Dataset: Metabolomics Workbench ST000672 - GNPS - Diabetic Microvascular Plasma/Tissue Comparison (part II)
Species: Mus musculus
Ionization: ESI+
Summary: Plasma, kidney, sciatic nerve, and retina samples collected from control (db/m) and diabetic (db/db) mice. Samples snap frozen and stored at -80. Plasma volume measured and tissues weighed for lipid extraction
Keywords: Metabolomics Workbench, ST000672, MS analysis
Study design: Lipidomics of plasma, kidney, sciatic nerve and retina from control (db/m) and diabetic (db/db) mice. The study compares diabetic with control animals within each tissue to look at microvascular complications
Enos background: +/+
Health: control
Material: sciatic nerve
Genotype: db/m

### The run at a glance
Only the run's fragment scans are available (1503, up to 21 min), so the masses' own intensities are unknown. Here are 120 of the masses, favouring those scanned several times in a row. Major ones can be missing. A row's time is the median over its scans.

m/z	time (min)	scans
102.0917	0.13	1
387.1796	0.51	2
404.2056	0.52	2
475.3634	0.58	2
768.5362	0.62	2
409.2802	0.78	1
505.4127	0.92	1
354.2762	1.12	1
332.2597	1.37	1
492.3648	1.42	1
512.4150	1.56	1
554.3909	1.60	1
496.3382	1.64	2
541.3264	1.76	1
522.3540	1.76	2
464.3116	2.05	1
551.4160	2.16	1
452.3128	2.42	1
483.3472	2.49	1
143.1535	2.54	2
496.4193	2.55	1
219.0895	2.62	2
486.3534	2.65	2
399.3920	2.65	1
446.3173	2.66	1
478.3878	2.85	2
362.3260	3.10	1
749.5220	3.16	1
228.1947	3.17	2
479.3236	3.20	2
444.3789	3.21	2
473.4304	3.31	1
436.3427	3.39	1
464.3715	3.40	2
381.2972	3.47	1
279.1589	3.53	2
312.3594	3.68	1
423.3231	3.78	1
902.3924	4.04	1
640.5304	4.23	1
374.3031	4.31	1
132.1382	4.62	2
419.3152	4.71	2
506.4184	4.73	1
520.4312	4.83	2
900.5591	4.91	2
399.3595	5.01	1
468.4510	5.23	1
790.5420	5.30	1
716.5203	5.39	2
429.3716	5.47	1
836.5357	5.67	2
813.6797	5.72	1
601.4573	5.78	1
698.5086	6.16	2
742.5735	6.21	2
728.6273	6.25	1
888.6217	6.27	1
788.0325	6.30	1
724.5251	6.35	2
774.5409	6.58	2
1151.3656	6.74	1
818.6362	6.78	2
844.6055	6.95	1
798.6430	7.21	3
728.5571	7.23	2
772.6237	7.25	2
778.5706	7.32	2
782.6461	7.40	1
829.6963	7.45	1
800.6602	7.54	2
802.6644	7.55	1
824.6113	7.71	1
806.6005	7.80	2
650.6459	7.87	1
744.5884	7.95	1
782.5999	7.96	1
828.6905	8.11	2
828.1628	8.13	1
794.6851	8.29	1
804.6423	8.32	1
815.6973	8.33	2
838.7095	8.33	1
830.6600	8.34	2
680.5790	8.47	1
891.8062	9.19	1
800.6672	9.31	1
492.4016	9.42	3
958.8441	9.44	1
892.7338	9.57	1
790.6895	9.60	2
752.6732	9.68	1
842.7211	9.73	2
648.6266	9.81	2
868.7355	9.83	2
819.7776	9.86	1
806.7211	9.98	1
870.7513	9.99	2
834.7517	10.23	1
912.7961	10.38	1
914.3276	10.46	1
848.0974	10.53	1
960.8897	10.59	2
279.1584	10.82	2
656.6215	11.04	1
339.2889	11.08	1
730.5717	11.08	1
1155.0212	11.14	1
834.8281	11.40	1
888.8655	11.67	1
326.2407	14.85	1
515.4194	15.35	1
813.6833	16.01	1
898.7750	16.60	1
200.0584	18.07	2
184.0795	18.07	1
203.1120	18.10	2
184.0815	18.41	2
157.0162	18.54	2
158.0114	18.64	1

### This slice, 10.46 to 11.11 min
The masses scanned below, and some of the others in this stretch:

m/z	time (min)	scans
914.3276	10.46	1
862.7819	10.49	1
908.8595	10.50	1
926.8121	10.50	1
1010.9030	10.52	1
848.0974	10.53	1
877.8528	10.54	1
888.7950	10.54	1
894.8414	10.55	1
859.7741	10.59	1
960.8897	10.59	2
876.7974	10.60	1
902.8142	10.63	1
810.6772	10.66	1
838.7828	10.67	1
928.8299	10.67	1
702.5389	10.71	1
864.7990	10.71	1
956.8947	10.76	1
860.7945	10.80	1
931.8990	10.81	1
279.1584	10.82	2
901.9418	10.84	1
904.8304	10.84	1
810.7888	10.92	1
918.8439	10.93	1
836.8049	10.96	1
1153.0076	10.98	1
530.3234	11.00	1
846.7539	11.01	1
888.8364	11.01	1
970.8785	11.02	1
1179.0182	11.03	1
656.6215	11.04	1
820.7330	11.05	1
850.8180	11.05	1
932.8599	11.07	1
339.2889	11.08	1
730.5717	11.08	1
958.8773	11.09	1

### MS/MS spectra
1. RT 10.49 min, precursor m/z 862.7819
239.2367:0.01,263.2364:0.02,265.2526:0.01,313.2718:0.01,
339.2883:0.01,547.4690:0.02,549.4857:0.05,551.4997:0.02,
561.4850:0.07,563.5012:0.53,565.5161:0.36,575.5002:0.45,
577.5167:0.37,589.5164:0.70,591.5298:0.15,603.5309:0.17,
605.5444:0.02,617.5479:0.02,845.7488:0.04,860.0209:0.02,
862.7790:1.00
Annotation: [M+NH4]+ of TG 51:2, C54H100O6 (rule-based lipid annotation).
Annotated peaks:
m/z 549.4857 C35H65O4+
m/z 561.4850 C36H65O4+
m/z 563.5012 C36H67O4+
m/z 565.5161 C36H69O4+
m/z 575.5002 C37H67O4+
m/z 577.5167 C37H69O4+
m/z 589.5164 C38H69O4+
m/z 603.5309 C39H71O4+
m/z 862.7790 C54H104NO6+ precursor

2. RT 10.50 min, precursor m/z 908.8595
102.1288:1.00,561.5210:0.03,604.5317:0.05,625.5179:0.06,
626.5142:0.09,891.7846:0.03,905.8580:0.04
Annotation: Best ion formula, uncertain: C57H114NO6+. Estimated probability 0.66.

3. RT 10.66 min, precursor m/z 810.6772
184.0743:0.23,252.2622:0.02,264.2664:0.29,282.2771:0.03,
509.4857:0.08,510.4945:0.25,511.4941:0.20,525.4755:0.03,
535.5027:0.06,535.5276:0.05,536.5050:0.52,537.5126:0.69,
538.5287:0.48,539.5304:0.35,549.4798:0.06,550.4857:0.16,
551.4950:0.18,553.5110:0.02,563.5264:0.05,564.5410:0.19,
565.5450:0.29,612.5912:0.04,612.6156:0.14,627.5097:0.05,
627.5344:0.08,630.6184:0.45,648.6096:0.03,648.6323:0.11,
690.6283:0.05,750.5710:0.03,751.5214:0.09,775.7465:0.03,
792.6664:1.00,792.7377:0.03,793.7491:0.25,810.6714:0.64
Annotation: Likely the lipid HexCer 42:2;O2 (C48H91NO8, [M+H]+). Estimated probability 0.76.
Annotated peaks:
m/z 536.5050 C34H66NO3+
m/z 550.4857 C34H64NO4+
m/z 630.6184 C42H80NO2+ loss of C6H12O6
m/z 648.6323 C42H82NO3+ loss of C6H10O5
m/z 690.6283 C40H84NO7+ loss of C8H8O
m/z 792.6664 C48H90NO7+ loss of H2O

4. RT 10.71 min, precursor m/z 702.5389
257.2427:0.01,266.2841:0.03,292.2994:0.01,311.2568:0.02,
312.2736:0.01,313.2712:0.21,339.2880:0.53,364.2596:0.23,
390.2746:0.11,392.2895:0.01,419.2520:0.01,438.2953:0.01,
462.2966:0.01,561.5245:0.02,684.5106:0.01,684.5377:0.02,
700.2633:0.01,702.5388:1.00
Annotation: Ion C39H77NO7P+, likely [M+H]+ of C39H76NO7P; structure open. Estimated probability 0.99. Likely class: Glycerophospholipids.
Annotated peaks:
m/z 266.2841 C18H36N+
m/z 339.2880 C21H39O3+
m/z 364.2596 C18H39NO4P+
m/z 390.2746 C20H41NO4P+
m/z 561.5245 C37H69O3+ loss of C2H8NO4P
m/z 702.5388 C39H77NO7P+ precursor

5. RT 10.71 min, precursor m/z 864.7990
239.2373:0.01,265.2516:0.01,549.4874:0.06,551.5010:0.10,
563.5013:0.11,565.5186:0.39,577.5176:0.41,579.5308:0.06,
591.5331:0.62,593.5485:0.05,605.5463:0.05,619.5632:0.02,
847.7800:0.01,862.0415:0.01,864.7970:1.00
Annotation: Level 3: TG 51:1 | C54H102O6 | [M+NH4]+.
Annotated peaks:
m/z 549.4874 C35H65O4+
m/z 551.5010 C35H67O4+
m/z 563.5013 C36H67O4+
m/z 565.5186 C36H69O4+
m/z 577.5176 C37H69O4+
m/z 579.5308 C37H71O4+
m/z 591.5331 C38H71O4+
m/z 593.5485 C38H73O4+
m/z 605.5463 C39H73O4+
m/z 864.7970 C54H106NO6+ precursor

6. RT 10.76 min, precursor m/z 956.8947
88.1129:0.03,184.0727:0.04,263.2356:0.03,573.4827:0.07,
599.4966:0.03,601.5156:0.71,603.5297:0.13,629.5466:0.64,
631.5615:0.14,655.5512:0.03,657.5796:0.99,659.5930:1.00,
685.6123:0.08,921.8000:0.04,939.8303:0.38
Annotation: Best ion formula, uncertain: C62H118NO5+.
Annotated peaks:
m/z 601.5156 C39H69O4+
m/z 629.5466 C41H73O4+
m/z 657.5796 C43H77O4+
m/z 659.5930 C43H79O4+
m/z 685.6123 C45H81O4+

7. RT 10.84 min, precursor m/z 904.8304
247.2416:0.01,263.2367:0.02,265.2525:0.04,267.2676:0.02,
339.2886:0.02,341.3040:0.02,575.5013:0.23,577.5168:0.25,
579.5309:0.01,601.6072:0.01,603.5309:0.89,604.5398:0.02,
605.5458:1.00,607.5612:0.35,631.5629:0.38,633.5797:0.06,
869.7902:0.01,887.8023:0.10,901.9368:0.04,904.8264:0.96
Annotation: Lipid: TG 54:2 (C57H106O6, [M+NH4]+).
Annotated peaks:
m/z 265.2525 C18H33O+
m/z 575.5013 C37H67O4+
m/z 577.5168 C37H69O4+
m/z 603.5309 C39H71O4+
m/z 631.5629 C41H75O4+
m/z 633.5797 C41H77O4+
m/z 887.8023 C57H107O6+ loss of NH3
m/z 904.8264 C57H110NO6+ precursor

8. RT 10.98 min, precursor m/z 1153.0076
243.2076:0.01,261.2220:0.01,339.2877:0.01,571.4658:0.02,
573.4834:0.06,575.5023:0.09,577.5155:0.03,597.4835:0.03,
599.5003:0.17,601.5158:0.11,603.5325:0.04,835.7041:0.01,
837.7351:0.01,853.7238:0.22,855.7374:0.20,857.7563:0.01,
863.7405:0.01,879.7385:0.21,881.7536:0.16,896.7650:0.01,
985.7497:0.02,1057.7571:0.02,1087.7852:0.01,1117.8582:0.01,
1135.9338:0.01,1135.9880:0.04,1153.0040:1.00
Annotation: Ion C73H134NO8+, likely [M+NH4]+ of C73H130O8; structure open.

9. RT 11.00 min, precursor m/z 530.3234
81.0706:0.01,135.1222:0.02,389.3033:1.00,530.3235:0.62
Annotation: Best ion formula, uncertain: C27H49NO7P+. Estimated probability 0.82. Likely class: Glycerophospholipids.
Annotated peaks:
m/z 389.3033 C25H41O3+ loss of C2H8NO4P
m/z 530.3235 C27H49NO7P+ precursor

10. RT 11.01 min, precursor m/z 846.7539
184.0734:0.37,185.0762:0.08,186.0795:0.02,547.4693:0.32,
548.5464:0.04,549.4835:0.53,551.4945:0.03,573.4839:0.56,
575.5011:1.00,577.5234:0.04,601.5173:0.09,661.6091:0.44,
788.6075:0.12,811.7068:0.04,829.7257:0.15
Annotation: [M+NH4]+ of TG 50:3, C53H96O6 (rule-based lipid annotation).
Annotated peaks:
m/z 547.4693 C35H63O4+
m/z 573.4839 C37H65O4+
m/z 575.5011 C37H67O4+
m/z 601.5173 C39H69O4+
m/z 661.6091 C43H81O4+ loss of C10H19NO2
m/z 829.7257 C53H97O6+ loss of NH3

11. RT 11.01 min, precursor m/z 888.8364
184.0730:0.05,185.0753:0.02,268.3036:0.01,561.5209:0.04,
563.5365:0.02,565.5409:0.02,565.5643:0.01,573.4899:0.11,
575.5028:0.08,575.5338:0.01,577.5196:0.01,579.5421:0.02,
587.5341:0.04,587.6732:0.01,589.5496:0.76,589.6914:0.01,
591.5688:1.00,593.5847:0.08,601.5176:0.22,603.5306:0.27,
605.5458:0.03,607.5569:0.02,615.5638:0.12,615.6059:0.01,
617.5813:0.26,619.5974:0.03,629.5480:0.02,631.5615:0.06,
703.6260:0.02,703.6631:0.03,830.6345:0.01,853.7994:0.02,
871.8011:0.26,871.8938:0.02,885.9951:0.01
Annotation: Best ion formula, uncertain: C57H110NO5+.

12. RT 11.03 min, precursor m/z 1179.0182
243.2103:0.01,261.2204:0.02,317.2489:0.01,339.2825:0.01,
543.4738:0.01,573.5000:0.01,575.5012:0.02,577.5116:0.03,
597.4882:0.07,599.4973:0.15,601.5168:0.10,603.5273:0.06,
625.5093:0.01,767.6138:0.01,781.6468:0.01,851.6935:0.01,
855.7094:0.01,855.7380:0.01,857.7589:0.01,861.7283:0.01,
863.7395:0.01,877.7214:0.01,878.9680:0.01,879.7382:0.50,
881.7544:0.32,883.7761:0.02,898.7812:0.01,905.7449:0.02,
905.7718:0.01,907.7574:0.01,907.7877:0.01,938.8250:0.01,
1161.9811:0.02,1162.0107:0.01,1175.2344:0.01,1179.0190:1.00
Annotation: Best ion formula, uncertain: C75H136NO8+. Estimated probability 0.66.
Annotated peaks:
m/z 879.7382 C57H99O6+
m/z 881.7544 C57H101O6+
m/z 1179.0190 C75H136NO8+ precursor
Candidates for C75H132O8 [M+NH4]+, with the chance of each:
CCC=CCC=CCC=CCCCCCCCC(=O)OC(COC(=O)CCCCCCCC=CCC=CCCCCC)COC(=O)CCCCCC(CCCCCCCCCCC)OC(=O)CCCCCCCC=CCCCCCCCC (in silico) 11%
other 89%

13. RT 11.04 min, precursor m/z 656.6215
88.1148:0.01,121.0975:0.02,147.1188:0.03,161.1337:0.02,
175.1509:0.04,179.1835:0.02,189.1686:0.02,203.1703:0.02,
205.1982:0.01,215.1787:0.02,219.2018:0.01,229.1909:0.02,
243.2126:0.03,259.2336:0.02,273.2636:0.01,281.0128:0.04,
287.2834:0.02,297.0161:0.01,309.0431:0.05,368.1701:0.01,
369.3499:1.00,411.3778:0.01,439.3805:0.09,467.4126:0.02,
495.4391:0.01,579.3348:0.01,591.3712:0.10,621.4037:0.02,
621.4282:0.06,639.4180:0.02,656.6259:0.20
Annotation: Best ion formula, uncertain: C44H80NO2+. The selected precursor is its M+2 isotope peak. Estimated probability 0.50.

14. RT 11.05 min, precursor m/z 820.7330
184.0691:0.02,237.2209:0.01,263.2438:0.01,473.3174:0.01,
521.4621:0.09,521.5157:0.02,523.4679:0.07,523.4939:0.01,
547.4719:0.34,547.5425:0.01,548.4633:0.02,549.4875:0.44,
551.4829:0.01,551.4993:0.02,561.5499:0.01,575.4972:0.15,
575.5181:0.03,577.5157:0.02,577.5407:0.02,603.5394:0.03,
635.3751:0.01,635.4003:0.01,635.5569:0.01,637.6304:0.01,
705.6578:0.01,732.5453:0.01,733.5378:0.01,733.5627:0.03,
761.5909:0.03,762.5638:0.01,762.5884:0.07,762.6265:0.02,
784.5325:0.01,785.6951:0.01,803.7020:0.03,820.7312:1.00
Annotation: Lipid: TG 48:2 (C51H94O6, [M+NH4]+).
Annotated peaks:
m/z 547.4719 C35H63O4+
m/z 549.4875 C35H65O4+
m/z 577.5157 C37H69O4+
m/z 820.7312 C51H98NO6+ precursor

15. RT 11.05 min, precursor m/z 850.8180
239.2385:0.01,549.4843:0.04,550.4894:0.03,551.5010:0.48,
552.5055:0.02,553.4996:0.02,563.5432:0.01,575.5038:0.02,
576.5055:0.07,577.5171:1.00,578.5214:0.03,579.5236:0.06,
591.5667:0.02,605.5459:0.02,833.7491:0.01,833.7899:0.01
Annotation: Best ion formula, uncertain: C54H108NO5+.

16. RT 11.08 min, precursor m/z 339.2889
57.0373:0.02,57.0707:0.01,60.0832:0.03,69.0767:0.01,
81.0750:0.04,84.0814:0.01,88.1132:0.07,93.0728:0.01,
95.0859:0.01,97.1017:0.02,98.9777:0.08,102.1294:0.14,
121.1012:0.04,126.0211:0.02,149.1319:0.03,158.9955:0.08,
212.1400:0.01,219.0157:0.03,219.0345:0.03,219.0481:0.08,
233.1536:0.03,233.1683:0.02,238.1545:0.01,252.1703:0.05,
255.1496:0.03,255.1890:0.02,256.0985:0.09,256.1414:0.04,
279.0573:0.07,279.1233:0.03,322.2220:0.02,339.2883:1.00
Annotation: Small ions: 149.1319 C11H17+, 121.1012 C9H13+, 97.1017 C7H13+, 84.0814 C5H10N+, 57.0707 C4H9+. Formula: undetermined. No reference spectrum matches.

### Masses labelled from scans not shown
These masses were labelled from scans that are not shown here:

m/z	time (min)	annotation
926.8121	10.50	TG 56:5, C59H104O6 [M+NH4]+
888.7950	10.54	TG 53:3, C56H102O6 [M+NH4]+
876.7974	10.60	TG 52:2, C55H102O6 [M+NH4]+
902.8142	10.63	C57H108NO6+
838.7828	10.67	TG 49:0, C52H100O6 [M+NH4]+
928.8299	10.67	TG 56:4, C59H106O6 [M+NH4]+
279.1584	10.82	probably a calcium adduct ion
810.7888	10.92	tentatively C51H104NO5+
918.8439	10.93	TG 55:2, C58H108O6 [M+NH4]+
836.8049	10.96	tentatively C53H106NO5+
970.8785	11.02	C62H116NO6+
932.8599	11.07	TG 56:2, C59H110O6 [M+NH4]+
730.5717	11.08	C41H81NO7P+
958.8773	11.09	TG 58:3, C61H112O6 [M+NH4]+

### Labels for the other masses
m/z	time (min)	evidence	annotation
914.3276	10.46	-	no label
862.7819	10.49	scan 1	TG 51:2, C54H100O6 [M+NH4]+
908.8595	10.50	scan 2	tentatively C57H114NO6+
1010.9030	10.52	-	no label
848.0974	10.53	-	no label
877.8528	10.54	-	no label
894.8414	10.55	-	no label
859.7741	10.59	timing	probably [M+H]+ of the molecule that gives 876.7974 (TG 52:2)
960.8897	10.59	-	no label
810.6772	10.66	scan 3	likely HexCer 42:2;O2, C48H91NO8 [M+H]+
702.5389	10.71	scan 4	probably C39H76NO7P [M+H]+
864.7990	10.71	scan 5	TG 51:1, C54H102O6 [M+NH4]+
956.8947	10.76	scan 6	tentatively C62H118NO5+
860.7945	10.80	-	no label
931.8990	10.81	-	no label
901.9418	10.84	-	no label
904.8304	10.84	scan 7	TG 54:2, C57H106O6 [M+NH4]+
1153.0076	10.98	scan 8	probably C73H130O8 [M+NH4]+
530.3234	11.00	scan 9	tentatively C27H49NO7P+
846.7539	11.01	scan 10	TG 50:3, C53H96O6 [M+NH4]+
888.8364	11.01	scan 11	tentatively C57H110NO5+
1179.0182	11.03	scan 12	tentatively C75H136NO8+
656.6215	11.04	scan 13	perhaps an isotope peak of C44H80NO2+
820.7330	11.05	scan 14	TG 48:2, C51H94O6 [M+NH4]+
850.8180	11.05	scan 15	tentatively C54H108NO5+
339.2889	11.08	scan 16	no label

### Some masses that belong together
- At 10.60 min, 2 masses probably come from one molecule, TG 52:2 (C55H102O6): 876.7974 [M+NH4]+ and 859.7741 [M+H]+.